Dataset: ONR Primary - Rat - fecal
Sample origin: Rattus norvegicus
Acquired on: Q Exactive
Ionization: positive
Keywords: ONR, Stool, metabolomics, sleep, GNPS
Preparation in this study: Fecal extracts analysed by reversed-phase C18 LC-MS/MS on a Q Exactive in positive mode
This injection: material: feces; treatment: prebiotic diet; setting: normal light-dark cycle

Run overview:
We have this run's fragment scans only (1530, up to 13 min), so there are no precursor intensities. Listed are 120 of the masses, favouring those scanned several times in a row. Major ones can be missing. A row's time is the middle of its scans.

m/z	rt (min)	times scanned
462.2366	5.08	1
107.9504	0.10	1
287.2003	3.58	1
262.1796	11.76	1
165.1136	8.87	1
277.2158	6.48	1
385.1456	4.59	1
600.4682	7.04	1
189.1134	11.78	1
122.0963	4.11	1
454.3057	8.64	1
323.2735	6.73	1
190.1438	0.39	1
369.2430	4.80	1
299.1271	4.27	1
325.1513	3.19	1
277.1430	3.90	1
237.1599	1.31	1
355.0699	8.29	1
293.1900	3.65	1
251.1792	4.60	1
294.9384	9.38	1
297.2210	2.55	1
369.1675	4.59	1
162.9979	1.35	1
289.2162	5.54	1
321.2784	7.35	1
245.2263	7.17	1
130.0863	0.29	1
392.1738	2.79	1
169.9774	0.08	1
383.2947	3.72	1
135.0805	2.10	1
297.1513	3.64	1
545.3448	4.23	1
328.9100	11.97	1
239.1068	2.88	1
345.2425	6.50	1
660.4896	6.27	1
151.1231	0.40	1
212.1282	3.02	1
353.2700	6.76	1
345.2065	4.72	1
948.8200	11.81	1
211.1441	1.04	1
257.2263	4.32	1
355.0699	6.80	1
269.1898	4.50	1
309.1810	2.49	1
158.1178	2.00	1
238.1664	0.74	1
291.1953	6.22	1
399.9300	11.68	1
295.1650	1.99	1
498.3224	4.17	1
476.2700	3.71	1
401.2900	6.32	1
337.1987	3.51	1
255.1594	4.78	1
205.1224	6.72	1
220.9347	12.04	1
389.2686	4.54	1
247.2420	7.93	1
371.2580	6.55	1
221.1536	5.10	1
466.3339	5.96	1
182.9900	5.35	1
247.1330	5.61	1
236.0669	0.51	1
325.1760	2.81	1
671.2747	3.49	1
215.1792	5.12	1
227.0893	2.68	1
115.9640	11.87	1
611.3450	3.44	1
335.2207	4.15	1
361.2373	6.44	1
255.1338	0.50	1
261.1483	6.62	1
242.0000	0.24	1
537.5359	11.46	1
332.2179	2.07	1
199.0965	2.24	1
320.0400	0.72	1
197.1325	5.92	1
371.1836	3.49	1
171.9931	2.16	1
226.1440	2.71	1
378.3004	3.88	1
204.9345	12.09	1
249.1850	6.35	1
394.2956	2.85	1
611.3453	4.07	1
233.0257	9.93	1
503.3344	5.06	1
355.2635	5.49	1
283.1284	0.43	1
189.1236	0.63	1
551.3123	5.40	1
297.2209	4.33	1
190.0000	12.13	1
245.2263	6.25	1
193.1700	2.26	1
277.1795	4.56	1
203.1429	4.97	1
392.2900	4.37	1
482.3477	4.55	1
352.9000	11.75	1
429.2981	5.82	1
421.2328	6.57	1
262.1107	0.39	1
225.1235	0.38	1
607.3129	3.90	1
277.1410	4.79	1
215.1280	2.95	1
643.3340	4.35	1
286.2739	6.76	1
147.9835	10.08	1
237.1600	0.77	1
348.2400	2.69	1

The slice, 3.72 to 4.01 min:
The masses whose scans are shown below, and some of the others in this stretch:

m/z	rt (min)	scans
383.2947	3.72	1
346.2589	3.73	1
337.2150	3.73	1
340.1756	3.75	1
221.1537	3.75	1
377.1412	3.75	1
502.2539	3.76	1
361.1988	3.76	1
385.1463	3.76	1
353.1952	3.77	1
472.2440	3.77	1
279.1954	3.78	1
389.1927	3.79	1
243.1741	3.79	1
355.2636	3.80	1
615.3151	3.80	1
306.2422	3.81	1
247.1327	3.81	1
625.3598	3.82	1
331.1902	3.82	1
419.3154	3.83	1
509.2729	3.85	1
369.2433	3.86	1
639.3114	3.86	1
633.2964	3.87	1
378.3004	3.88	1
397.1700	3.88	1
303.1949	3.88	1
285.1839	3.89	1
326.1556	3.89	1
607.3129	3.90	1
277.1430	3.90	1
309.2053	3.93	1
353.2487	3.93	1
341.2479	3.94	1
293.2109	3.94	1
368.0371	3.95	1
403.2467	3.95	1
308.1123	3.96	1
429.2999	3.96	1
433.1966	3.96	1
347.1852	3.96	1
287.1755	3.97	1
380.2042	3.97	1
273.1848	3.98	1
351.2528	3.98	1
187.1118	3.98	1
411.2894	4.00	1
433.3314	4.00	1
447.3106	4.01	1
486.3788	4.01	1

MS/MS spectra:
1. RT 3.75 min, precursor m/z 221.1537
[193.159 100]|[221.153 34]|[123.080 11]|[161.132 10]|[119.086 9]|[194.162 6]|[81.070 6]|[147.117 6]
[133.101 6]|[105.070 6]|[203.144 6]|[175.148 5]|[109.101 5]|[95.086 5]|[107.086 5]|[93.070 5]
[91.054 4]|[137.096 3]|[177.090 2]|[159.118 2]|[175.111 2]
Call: Ion formula C14H21O2+; adduct and structure open. (p = 1.00).
Peak formulas, by exact mass: 81.070 C6H9+ | 91.054 C7H7+ | 93.070 C7H9+ | 95.086 C7H11+ | 105.070 C8H9+ | 107.086 C8H11+ | 109.101 C8H13+ | 119.086 C9H11+ | 123.080 C8H11O+ | 133.101 C10H13+ | 147.117 C11H15+ | 161.132 C12H17+ | 175.148 C13H19+ | 193.159 C13H21O+ | 203.144 C14H19O+ | 221.153 C14H21O2+ precursor

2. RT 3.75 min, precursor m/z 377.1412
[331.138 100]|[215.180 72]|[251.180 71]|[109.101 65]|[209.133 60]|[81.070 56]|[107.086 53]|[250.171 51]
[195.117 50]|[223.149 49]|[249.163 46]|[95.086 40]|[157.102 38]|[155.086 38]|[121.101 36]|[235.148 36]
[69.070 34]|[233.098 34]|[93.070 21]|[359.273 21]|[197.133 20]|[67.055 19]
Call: Formula candidates: C20H25O5S+ 0.81. Under C20H25O5S+: fragments: 331.138 C19H23O3S+, 251.180 C19H23+, 249.163 C19H21+, 235.148 C18H19+, 223.149 C17H19+, 215.180 C16H23+, 209.133 C16H17+, 197.133 C15H17+, 195.117 C15H15+, 157.102 C12H13+, 155.086 C12H11+, 121.101 C9H13+, 109.101 C8H13+, 107.086 C8H11+, 95.086 C7H11+, 93.070 C7H9+, 81.070 C6H9+, 69.070 C5H9+, 67.055 C5H7+.

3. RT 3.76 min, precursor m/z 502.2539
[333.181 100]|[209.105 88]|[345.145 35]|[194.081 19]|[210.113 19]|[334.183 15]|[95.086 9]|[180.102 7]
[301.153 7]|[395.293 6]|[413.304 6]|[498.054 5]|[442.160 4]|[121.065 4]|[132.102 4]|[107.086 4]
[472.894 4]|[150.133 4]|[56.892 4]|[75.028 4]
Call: Fragments with one fitting formula: 95.086 C7H11+. Formula candidates: C26H36N3O7+ 0.17.

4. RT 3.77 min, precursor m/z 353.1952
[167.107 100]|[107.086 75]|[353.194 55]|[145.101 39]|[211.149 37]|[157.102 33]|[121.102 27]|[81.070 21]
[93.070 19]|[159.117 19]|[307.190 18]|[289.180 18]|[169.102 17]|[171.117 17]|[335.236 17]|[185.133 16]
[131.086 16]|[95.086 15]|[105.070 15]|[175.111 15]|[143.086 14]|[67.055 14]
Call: Ion formula C19H29O6+; adduct and structure open. A better scan would help confirm this. (p = 0.90).
Peak formulas, by exact mass: 67.055 C5H7+ | 81.070 C6H9+ | 93.070 C7H9+ | 95.086 C7H11+ | 105.070 C8H9+ | 107.086 C8H11+ | 121.102 C9H13+ | 131.086 C10H11+ | 143.086 C11H11+ | 145.101 C11H13+ | 157.102 C12H13+ | 159.117 C12H15+ | 167.107 C10H15O2+ | 169.102 C13H13+ | 171.117 C13H15+ | 175.111 C12H15O+ | 185.133 C14H17+ | 211.149 C16H19+ | 289.180 C18H25O3+ | 307.190 C18H27O4+ | 353.194 C19H29O6+ precursor

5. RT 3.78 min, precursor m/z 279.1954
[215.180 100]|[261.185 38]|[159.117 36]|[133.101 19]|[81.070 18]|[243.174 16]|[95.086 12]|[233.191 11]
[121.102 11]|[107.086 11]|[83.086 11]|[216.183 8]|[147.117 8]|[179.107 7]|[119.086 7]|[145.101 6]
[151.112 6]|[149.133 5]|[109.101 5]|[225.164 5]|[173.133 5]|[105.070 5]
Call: C17H27O3+; most likely C17H26O3 as [M+H]+. No structure assigned. (p = 0.76).
Peak formulas, by exact mass: 81.070 C6H9+ | 83.086 C6H11+ | 95.086 C7H11+ | 105.070 C8H9+ | 107.086 C8H11+ | 109.101 C8H13+ | 119.086 C9H11+ | 121.102 C9H13+ | 133.101 C10H13+ | 145.101 C11H13+ | 147.117 C11H15+ | 149.133 C11H17+ | 151.112 C10H15O+ | 159.117 C12H15+ | 173.133 C13H17+ | 179.107 C11H15O2+ | 215.180 C16H23+ | 225.164 C17H21+ | 233.191 C16H25O+ | 243.174 C17H23O+ | 261.185 C17H25O2+

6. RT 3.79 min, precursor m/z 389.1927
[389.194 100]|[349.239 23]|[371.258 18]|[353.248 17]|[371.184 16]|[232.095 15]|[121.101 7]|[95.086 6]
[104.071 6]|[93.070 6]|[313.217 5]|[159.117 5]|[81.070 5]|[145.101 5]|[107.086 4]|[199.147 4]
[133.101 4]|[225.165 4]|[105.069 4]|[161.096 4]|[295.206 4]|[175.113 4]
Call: Tentative composition C20H30NaO6+. (p = 0.76).
Peak formulas, by exact mass: 81.070 C6H9+ | 93.070 C7H9+ | 95.086 C7H11+ | 105.069 C8H9+ | 107.086 C8H11+ | 121.101 C9H13+ | 133.101 C10H13+ | 145.101 C11H13+ | 159.117 C12H15+ | 161.096 C11H13O+ | 199.147 C15H19+ | 371.184 C20H28NaO5+ | 389.194 C20H30NaO6+ precursor

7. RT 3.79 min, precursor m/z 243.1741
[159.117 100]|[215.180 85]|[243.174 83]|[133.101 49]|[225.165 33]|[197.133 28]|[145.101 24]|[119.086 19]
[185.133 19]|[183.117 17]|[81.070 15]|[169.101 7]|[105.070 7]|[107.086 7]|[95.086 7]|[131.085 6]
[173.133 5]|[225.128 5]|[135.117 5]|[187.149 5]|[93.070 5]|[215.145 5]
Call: Comes out with scan 5, and the two masses fit one molecule, C17H26O3, as [M+H]+ there and [M+H-2H2O]+ here. So this ion is probably C17H23O+.
Peak formulas, by exact mass: 81.070 C6H9+ | 93.070 C7H9+ | 95.086 C7H11+ | 105.070 C8H9+ | 107.086 C8H11+ | 119.086 C9H11+ | 131.085 C10H11+ | 133.101 C10H13+ | 135.117 C10H15+ | 145.101 C11H13+ | 159.117 C12H15+ | 169.101 C13H13+ | 173.133 C13H17+ | 183.117 C14H15+ | 185.133 C14H17+ | 187.149 C14H19+ | 197.133 C15H17+ | 215.180 C16H23+ | 225.165 C17H21+ | 243.174 C17H23O+ precursor

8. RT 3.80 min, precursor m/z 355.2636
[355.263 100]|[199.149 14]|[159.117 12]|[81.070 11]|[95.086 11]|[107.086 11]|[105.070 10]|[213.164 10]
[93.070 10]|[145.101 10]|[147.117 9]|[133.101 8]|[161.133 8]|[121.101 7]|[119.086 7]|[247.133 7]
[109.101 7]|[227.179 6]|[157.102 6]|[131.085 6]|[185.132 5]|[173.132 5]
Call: Ion formula C24H35O2+; adduct and structure open. (p = 1.00).
Peak formulas, by exact mass: 81.070 C6H9+ | 93.070 C7H9+ | 95.086 C7H11+ | 105.070 C8H9+ | 107.086 C8H11+ | 109.101 C8H13+ | 119.086 C9H11+ | 121.101 C9H13+ | 131.085 C10H11+ | 133.101 C10H13+ | 145.101 C11H13+ | 147.117 C11H15+ | 157.102 C12H13+ | 159.117 C12H15+ | 161.133 C12H17+ | 173.132 C13H17+ | 185.132 C14H17+ | 199.149 C15H19+ | 213.164 C16H21+ | 227.179 C17H23+ | 355.263 C24H35O2+ precursor

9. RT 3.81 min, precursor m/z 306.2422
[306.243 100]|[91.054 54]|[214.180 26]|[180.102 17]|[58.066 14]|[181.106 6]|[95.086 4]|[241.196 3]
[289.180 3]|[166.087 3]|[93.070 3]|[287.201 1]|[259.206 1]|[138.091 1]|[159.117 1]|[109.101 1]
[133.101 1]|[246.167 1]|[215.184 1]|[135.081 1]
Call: C19H32NO2+; most likely C19H32NO2 as [M]+. No structure assigned. (p = 0.93).
Possible structures for C19H32NO2 [M]+ (probability): C[N+](C)(CCCCCCCCCC(=O)O)Cc1ccccc1 (in silico) 0.21 | something else 0.79
Peak formulas, by exact mass: 58.066 C3H8N+ | 91.054 C7H7+ | 93.070 C7H9+ | 95.086 C7H11+ | 166.087 C9H12NO2+ | 180.102 C10H14NO2+ | 214.180 C12H24NO2+ | 241.196 C18H25+ | 306.243 C19H32NO2+ precursor

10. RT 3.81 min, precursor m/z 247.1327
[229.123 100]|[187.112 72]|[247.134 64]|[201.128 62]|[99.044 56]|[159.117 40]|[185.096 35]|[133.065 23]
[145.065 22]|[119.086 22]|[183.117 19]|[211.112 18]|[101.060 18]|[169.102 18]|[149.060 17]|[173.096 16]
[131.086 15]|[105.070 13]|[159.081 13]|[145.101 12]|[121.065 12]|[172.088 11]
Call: Ion formula C15H19O3+; adduct and structure open. (p = 1.00).
Peak formulas, by exact mass: 99.044 C5H7O2+ | 101.060 C5H9O2+ | 105.070 C8H9+ | 119.086 C9H11+ | 121.065 C8H9O+ | 131.086 C10H11+ | 133.065 C9H9O+ | 145.065 C10H9O+ | 145.101 C11H13+ | 149.060 C9H9O2+ | 159.081 C11H11O+ | 159.117 C12H15+ | 169.102 C13H13+ | 172.088 C12H12O+• | 173.096 C12H13O+ | 183.117 C14H15+ | 185.096 C13H13O+ | 187.112 C13H15O+ | 201.128 C14H17O+ | 211.112 C15H15O+ | 229.123 C15H17O2+ | 247.134 C15H19O3+ precursor

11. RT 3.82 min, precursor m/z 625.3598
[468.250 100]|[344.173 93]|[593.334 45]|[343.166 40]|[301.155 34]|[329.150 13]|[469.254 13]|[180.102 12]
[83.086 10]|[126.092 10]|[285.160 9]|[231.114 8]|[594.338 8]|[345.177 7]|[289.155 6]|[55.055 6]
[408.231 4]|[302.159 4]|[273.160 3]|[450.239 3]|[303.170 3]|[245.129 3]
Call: C34H49N4O7+; most likely C34H48N4O7 as [M+H]+. No structure assigned. (p = 0.98). Likely class: Tetrapyrroles and derivatives.
Peak formulas, by exact mass: 55.055 C4H7+ | 83.086 C6H11+ | 126.092 C7H12NO+ | 180.102 C10H14NO2+ | 231.114 C13H15N2O2+ | 285.160 C17H21N2O2+ | 289.155 C16H21N2O3+ | 301.155 C17H21N2O3+ | 329.150 C18H21N2O4+ | 343.166 C19H23N2O4+ | 344.173 C19H24N2O4+• | 468.250 C26H34N3O5+ | 593.334 C33H45N4O6+

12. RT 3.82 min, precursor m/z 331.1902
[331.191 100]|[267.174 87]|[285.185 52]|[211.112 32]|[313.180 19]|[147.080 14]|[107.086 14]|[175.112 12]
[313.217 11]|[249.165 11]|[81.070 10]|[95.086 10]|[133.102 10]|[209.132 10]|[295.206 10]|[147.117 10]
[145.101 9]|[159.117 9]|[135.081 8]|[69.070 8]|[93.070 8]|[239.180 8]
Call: C20H27O4+; most likely C20H26O4 as [M+H]+. No structure assigned. (p = 0.83).
Possible structures for C20H26O4 [M+H]+ (probability): 15-Hydroxy-7-oxodehydroabietic acid, CC(C)(O)c1ccc2c(c1)C(=O)CC1C(C)(C(=O)O)CCCC21C 0.34 | C=C1C(=O)C23CCC4C(C)(C(=O)O)CCCC4(C)C2=CCC1(O)C3 0.09 | C=C(CO)c1ccc2c(c1)C(O)CC1C(C)(C(=O)O)CCCC21C 0.07 | C=C1C(=O)C23CC1CC=C2C1(C)CCCC(C)(C(=O)O)C1C(O)C3 0.04 | something else 0.46
Peak formulas, by exact mass: 69.070 C5H9+ | 81.070 C6H9+ | 93.070 C7H9+ | 95.086 C7H11+ | 107.086 C8H11+ | 133.102 C10H13+ | 135.081 C9H11O+ | 145.101 C11H13+ | 147.080 C10H11O+ | 147.117 C11H15+ | 159.117 C12H15+ | 175.112 C12H15O+ | 209.132 C16H17+ | 211.112 C15H15O+ | 239.180 C18H23+ | 249.165 C19H21+ | 267.174 C19H23O+ | 285.185 C19H25O2+ | 313.180 C20H25O3+ | 331.191 C20H27O4+ precursor

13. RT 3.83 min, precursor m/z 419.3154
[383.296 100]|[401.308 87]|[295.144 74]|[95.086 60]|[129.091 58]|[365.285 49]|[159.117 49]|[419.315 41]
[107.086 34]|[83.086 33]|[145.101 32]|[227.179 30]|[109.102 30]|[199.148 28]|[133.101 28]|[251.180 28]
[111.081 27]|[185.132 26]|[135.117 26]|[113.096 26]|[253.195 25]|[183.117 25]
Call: Ion formula C26H43O4+; adduct and structure open. (p = 1.00). Likely class: Steroids and steroid derivatives.
Peak formulas, by exact mass: 83.086 C6H11+ | 95.086 C7H11+ | 107.086 C8H11+ | 109.102 C8H13+ | 111.081 C7H11O+ | 113.096 C7H13O+ | 129.091 C7H13O2+ | 133.101 C10H13+ | 135.117 C10H15+ | 145.101 C11H13+ | 159.117 C12H15+ | 183.117 C14H15+ | 185.132 C14H17+ | 199.148 C15H19+ | 227.179 C17H23+ | 365.285 C26H37O+ | 383.296 C26H39O2+ | 419.315 C26H43O4+ precursor

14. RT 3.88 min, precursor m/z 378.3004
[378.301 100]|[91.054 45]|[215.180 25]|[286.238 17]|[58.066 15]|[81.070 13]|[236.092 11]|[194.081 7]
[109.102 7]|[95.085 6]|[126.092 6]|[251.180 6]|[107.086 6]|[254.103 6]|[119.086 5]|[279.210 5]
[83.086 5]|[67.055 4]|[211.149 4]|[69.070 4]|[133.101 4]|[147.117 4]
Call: Ion formula C23H40NO3+; adduct and structure open. A better scan would help confirm this. (p = 0.96).
Peak formulas, by exact mass: 58.066 C3H8N+ | 67.055 C5H7+ | 69.070 C5H9+ | 81.070 C6H9+ | 83.086 C6H11+ | 91.054 C7H7+ | 95.085 C7H11+ | 107.086 C8H11+ | 109.102 C8H13+ | 119.086 C9H11+ | 126.092 C7H12NO+ | 133.101 C10H13+ | 147.117 C11H15+ | 194.081 C10H12NO3+ | 215.180 C16H23+ | 279.210 C21H27+ | 286.238 C16H32NO3+ | 378.301 C23H40NO3+ precursor

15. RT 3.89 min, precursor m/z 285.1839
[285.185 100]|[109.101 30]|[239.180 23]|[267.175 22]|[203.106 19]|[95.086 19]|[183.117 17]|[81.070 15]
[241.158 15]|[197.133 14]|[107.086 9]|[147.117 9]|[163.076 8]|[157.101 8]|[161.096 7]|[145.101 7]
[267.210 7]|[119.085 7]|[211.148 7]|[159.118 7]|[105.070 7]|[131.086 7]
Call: Ion formula C19H25O2+; adduct and structure open. (p = 1.00).
Peak formulas, by exact mass: 81.070 C6H9+ | 95.086 C7H11+ | 105.070 C8H9+ | 107.086 C8H11+ | 109.101 C8H13+ | 119.085 C9H11+ | 131.086 C10H11+ | 145.101 C11H13+ | 147.117 C11H15+ | 157.101 C12H13+ | 161.096 C11H13O+ | 163.076 C10H11O2+ | 183.117 C14H15+ | 197.133 C15H17+ | 203.106 C13H15O2+ | 211.148 C16H19+ | 239.180 C18H23+ | 241.158 C17H21O+ | 267.175 C19H23O+ | 285.185 C19H25O2+ precursor

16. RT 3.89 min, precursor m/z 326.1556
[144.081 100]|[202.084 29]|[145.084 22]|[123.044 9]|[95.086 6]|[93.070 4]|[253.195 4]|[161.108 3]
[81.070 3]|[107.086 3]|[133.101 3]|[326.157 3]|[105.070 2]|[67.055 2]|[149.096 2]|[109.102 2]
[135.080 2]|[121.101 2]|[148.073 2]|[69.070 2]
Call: Fragments with one fitting formula: 144.081 C10H10N+, 123.044 C7H7O2+, 95.086 C7H11+. Formula candidates: C11H24N3O8+ 0.36.

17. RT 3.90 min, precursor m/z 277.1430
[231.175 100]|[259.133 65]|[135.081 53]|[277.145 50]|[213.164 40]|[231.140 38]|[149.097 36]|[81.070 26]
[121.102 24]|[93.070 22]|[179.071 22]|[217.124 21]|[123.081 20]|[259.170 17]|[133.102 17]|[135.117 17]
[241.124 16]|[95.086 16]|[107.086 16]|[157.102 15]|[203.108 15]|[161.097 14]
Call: Ion formula C16H21O4+; adduct and structure open. (p = 0.99).
Possible structures (probability): CC(=CCC1=C(C)C(=O)C(C)=C(C)C1=O)CCC(=O)O as [M+H]+ 0.10 | Cc1c(C)c(O)c(C=CC2(C)CCC(=O)O2)c(C)c1O as [M+H]+ 0.05 | Tocopheronic acid, CC1=C(C)C(=O)C(CCC(C)(O)CCC(=O)O)=C(C)C1=O as [M+H-H2O]+ 0.04 | something else 0.81
Peak formulas, by exact mass: 81.070 C6H9+ | 93.070 C7H9+ | 95.086 C7H11+ | 107.086 C8H11+ | 121.102 C9H13+ | 123.081 C8H11O+ | 133.102 C10H13+ | 135.081 C9H11O+ | 135.117 C10H15+ | 149.097 C10H13O+ | 157.102 C12H13+ | 161.097 C11H13O+ | 179.071 C10H11O3+ | 203.108 C13H15O2+ | 259.133 C16H19O3+ | 277.145 C16H21O4+ precursor

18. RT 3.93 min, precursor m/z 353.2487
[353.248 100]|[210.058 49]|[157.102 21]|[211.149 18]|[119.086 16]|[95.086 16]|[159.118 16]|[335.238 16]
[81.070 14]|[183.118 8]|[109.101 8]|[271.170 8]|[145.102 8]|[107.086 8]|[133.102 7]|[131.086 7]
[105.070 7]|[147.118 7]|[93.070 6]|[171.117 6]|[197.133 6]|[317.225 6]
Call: Ion formula C24H33O2+; adduct and structure open. (p = 0.99).
Peak formulas, by exact mass: 81.070 C6H9+ | 93.070 C7H9+ | 95.086 C7H11+ | 105.070 C8H9+ | 107.086 C8H11+ | 109.101 C8H13+ | 119.086 C9H11+ | 131.086 C10H11+ | 133.102 C10H13+ | 145.102 C11H13+ | 147.118 C11H15+ | 157.102 C12H13+ | 171.117 C13H15+ | 183.118 C14H15+ | 197.133 C15H17+ | 211.149 C16H19+ | 271.170 C18H23O2+ | 335.238 C24H31O+ | 353.248 C24H33O2+ precursor

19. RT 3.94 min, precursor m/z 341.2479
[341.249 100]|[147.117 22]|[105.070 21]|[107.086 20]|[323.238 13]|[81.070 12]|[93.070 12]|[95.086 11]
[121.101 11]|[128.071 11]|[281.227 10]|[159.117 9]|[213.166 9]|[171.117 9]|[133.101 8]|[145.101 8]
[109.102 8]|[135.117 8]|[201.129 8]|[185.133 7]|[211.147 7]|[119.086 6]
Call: Tentative composition C23H33O2+. (p = 0.77).
Possible structures (probability): CC(=O)OC1CCC2(C)C(CCC3C4CC=C(C(C)=O)C4(C)CCC32)C1 as [M+H-H2O]+ 0.04 | C#CC1(OC(C)=O)CCC2C3CCC4CC=CCC4(C)C3CCC21C as [M+H]+ 0.04 | CC12CCC3C(CCC4CC(C=C=O)CCC43C)C1CCC2C=C=O as [M+H]+ 0.04 | something else 0.88
Peak formulas, by exact mass: 81.070 C6H9+ | 93.070 C7H9+ | 95.086 C7H11+ | 105.070 C8H9+ | 107.086 C8H11+ | 109.102 C8H13+ | 119.086 C9H11+ | 121.101 C9H13+ | 133.101 C10H13+ | 135.117 C10H15+ | 145.101 C11H13+ | 147.117 C11H15+ | 159.117 C12H15+ | 171.117 C13H15+ | 185.133 C14H17+ | 211.147 C16H19+ | 281.227 C21H29+ | 323.238 C23H31O+ | 341.249 C23H33O2+ precursor

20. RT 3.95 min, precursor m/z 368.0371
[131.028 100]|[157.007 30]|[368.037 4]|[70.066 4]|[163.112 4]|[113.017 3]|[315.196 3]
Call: [M+H]+ of C14H13N3O5S2, probably 5'-hydroxymethyl-5'-desmethylmeloxicam, CN1C(C(=O)Nc2ncc(CO)s2)=C(O)c2ccccc2S1(=O)=O. (p = 0.70). Likely class: Benzothiazines.
Possible structures for C14H13N3O5S2 [M+H]+ (probability): 5'-hydroxymethyl-5'-desmethylmeloxicam, CN1C(C(=O)Nc2ncc(CO)s2)=C(O)c2ccccc2S1(=O)=O 0.70 | Cc1cnc(N(O)C(=O)C2=C(O)c3ccccc3S(=O)(=O)N2C)s1 0.04 | something else 0.26
Peak formulas, by exact mass: 131.028 C4H7N2OS+ (piece *Nc1ncc(CO)s1) | 157.007 C5H5N2O2S+ (piece *C(=O)Nc1ncc(CO)s1) | 368.037 C14H14N3O5S2+ precursor

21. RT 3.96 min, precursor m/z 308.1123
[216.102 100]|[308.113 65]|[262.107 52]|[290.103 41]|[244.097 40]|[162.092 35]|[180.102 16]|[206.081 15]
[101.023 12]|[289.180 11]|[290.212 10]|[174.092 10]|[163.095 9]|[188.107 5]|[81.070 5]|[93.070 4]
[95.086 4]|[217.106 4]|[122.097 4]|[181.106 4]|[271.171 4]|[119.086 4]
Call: Ion formula C15H18NO6+; adduct and structure open. (p = 0.98).
Peak formulas, by exact mass: 81.070 C6H9+ | 93.070 C7H9+ | 95.086 C7H11+ | 101.023 C4H5O3+ | 122.097 C8H12N+ | 162.092 C10H12NO+ | 174.092 C11H12NO+ | 180.102 C10H14NO2+ | 188.107 C12H14NO+ | 206.081 C11H12NO3+ | 216.102 C13H14NO2+ | 244.097 C14H14NO3+ | 262.107 C14H16NO4+ | 290.103 C15H16NO5+ | 308.113 C15H18NO6+ precursor

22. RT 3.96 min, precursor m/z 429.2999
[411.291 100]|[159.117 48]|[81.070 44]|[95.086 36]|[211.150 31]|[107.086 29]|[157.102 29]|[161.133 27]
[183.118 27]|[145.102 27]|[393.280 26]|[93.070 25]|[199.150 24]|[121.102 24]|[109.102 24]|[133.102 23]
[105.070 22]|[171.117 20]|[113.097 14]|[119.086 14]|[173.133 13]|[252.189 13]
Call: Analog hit: Gitoxigenin | CC12CCC(O)CC1CCC1C2CCC2(C)C(C3=CC(=O)OC3)C(O)CC12O | [M+H-H2O]+ | delta +56.0626 | +C4H8. Ion formula C27H41O4+. Treat the relationship as a lead only.
Peak formulas, by exact mass: 81.070 C6H9+ | 93.070 C7H9+ | 95.086 C7H11+ | 105.070 C8H9+ | 107.086 C8H11+ | 109.102 C8H13+ | 119.086 C9H11+ | 121.102 C9H13+ | 133.102 C10H13+ | 145.102 C11H13+ | 157.102 C12H13+ | 159.117 C12H15+ | 161.133 C12H17+ | 171.117 C13H15+ | 173.133 C13H17+ | 183.118 C14H15+ | 393.280 C27H37O2+ | 411.291 C27H39O3+

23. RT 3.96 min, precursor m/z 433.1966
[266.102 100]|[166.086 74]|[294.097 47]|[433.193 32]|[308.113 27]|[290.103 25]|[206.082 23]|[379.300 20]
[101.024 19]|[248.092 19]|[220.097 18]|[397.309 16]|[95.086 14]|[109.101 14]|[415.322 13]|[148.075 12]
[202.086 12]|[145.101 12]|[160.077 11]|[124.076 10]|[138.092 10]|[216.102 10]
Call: Ion formula C22H29N2O7+; adduct and structure open. (p = 0.92).
Peak formulas, by exact mass: 95.086 C7H11+ | 101.024 C4H5O3+ | 109.101 C8H13+ | 124.076 C7H10NO+ | 138.092 C8H12NO+ | 145.101 C11H13+ | 148.075 C9H10NO+ | 160.077 C10H10NO+ | 166.086 C9H12NO2+ | 206.082 C11H12NO3+ | 216.102 C13H14NO2+ | 220.097 C12H14NO3+ | 248.092 C13H14NO4+ | 266.102 C13H16NO5+ | 290.103 C15H16NO5+ | 294.097 C14H16NO6+ | 308.113 C15H18NO6+ | 433.193 C22H29N2O7+ precursor

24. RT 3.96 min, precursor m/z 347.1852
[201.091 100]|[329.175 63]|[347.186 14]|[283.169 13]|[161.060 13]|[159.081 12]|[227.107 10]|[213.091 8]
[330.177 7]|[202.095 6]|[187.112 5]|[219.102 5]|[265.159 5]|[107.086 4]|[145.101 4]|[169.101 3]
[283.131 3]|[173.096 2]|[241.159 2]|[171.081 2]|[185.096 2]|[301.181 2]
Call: Ion formula C20H27O5+; adduct and structure open. (p = 1.00). Likely class: Prenol lipids.
Peak formulas, by exact mass: 159.081 C11H11O+ | 161.060 C10H9O2+ | 187.112 C13H15O+ | 201.091 C13H13O2+ | 213.091 C14H13O2+ | 219.102 C13H15O3+ | 227.107 C15H15O2+ | 265.159 C19H21O+ | 283.169 C19H23O2+ | 329.175 C20H25O4+ | 347.186 C20H27O5+ precursor

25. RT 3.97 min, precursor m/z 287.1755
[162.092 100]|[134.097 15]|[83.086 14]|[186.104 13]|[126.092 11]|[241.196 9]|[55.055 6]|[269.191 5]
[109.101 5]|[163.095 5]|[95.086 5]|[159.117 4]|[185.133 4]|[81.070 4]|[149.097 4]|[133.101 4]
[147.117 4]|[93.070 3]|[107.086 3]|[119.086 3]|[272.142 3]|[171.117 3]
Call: Tentative composition C17H23N2O2+. This ion alone may not settle the call. (p = 0.50).
Peak formulas, by exact mass: 55.055 C4H7+ | 83.086 C6H11+ | 95.086 C7H11+ | 109.101 C8H13+ | 126.092 C7H12NO+ | 134.097 C9H12N+ | 162.092 C10H12NO+ | 186.104 C13H14O+•

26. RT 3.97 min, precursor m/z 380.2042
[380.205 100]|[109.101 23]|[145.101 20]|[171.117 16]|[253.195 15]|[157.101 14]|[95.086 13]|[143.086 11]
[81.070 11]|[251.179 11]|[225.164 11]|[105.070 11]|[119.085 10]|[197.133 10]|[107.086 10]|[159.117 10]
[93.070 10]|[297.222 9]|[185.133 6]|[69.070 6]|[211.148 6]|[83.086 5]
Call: Ion C24H30NOS+; neutral C24H29NOS, RDBE 11; structure open.
Peak formulas, by exact mass: 69.070 C5H9+ | 81.070 C6H9+ | 83.086 C6H11+ | 93.070 C7H9+ | 95.086 C7H11+ | 105.070 C8H9+ | 107.086 C8H11+ | 109.101 C8H13+ | 119.085 C9H11+ | 143.086 C11H11+ | 145.101 C11H13+ | 157.101 C12H13+ | 159.117 C12H15+ | 171.117 C13H15+ | 185.133 C14H17+ | 197.133 C15H17+ | 211.148 C16H19+ | 225.164 C17H21+ | 251.179 C19H23+ | 253.195 C19H25+ | 380.205 C24H30NOS+ precursor

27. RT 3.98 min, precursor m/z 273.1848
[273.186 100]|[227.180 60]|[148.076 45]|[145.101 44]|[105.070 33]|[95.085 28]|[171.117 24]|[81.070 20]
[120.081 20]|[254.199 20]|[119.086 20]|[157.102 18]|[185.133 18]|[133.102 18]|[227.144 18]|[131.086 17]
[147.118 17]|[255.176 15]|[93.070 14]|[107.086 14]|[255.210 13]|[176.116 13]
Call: Mass differences fit CH2O2 to 227.180, C2H6O to 227.144. Fragments with one fitting formula: 171.117 C13H15+, 147.118 C11H15+, 145.101 C11H13+, 133.102 C10H13+, 131.086 C10H11+, 119.086 C9H11+, 107.086 C8H11+, 105.070 C8H9+, 95.085 C7H11+, 93.070 C7H9+, 81.070 C6H9+.

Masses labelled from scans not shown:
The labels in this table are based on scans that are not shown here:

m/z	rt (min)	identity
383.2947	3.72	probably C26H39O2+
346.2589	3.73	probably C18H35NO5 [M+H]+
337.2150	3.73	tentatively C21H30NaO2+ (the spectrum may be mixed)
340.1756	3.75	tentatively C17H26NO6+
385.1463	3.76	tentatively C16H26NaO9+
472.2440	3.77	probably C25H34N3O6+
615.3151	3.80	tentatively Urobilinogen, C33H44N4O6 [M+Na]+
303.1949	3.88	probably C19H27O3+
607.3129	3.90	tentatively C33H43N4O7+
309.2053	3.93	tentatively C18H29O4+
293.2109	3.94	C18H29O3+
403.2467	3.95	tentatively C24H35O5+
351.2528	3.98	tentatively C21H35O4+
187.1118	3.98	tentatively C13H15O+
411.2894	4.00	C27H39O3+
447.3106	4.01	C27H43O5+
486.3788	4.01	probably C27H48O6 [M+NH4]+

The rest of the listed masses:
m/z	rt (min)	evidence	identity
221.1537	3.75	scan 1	C14H21O2+
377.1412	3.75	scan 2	not assigned
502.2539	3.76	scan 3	not assigned
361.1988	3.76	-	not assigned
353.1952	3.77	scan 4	probably C19H29O6+
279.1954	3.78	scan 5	probably C17H26O3 [M+H]+
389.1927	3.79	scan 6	tentatively C20H30NaO6+
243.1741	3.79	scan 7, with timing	probably [M+H-2H2O]+ of the molecule that gives 279.1954 (C17H26O3)
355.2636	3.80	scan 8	C24H35O2+
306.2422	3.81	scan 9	probably C19H32NO2 [M]+
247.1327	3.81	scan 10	C15H19O3+
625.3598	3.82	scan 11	probably C34H48N4O7 [M+H]+
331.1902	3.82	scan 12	probably C20H26O4 [M+H]+
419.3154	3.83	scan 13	C26H43O4+
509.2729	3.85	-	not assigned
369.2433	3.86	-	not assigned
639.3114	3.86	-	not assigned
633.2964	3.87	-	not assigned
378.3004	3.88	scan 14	probably C23H40NO3+
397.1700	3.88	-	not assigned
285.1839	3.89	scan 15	C19H25O2+
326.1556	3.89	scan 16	not assigned
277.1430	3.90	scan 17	C16H21O4+
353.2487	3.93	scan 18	C24H33O2+
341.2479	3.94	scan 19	tentatively C23H33O2+
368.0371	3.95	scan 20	likely 5'-hydroxymethyl-5'-desmethylmeloxicam, C14H13N3O5S2 [M+H]+
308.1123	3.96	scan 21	C15H18NO6+
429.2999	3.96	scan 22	C27H41O4+
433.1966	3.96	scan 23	C22H29N2O7+
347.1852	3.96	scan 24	C20H27O5+
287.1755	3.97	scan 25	tentatively C17H23N2O2+
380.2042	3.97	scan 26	C24H30NOS+
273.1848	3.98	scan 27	not assigned
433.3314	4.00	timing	probably [M+H-2H2O]+ of the molecule that gives 486.3788 (C27H48O6)

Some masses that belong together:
- At 3.78 min, 2 masses probably come from one molecule, C17H26O3: 279.1954 [M+H]+ and 243.1741 [M+H-2H2O]+.
- At 4.01 min, 2 masses probably come from one molecule, C27H48O6: 486.3788 [M+NH4]+ and 433.3314 [M+H-2H2O]+.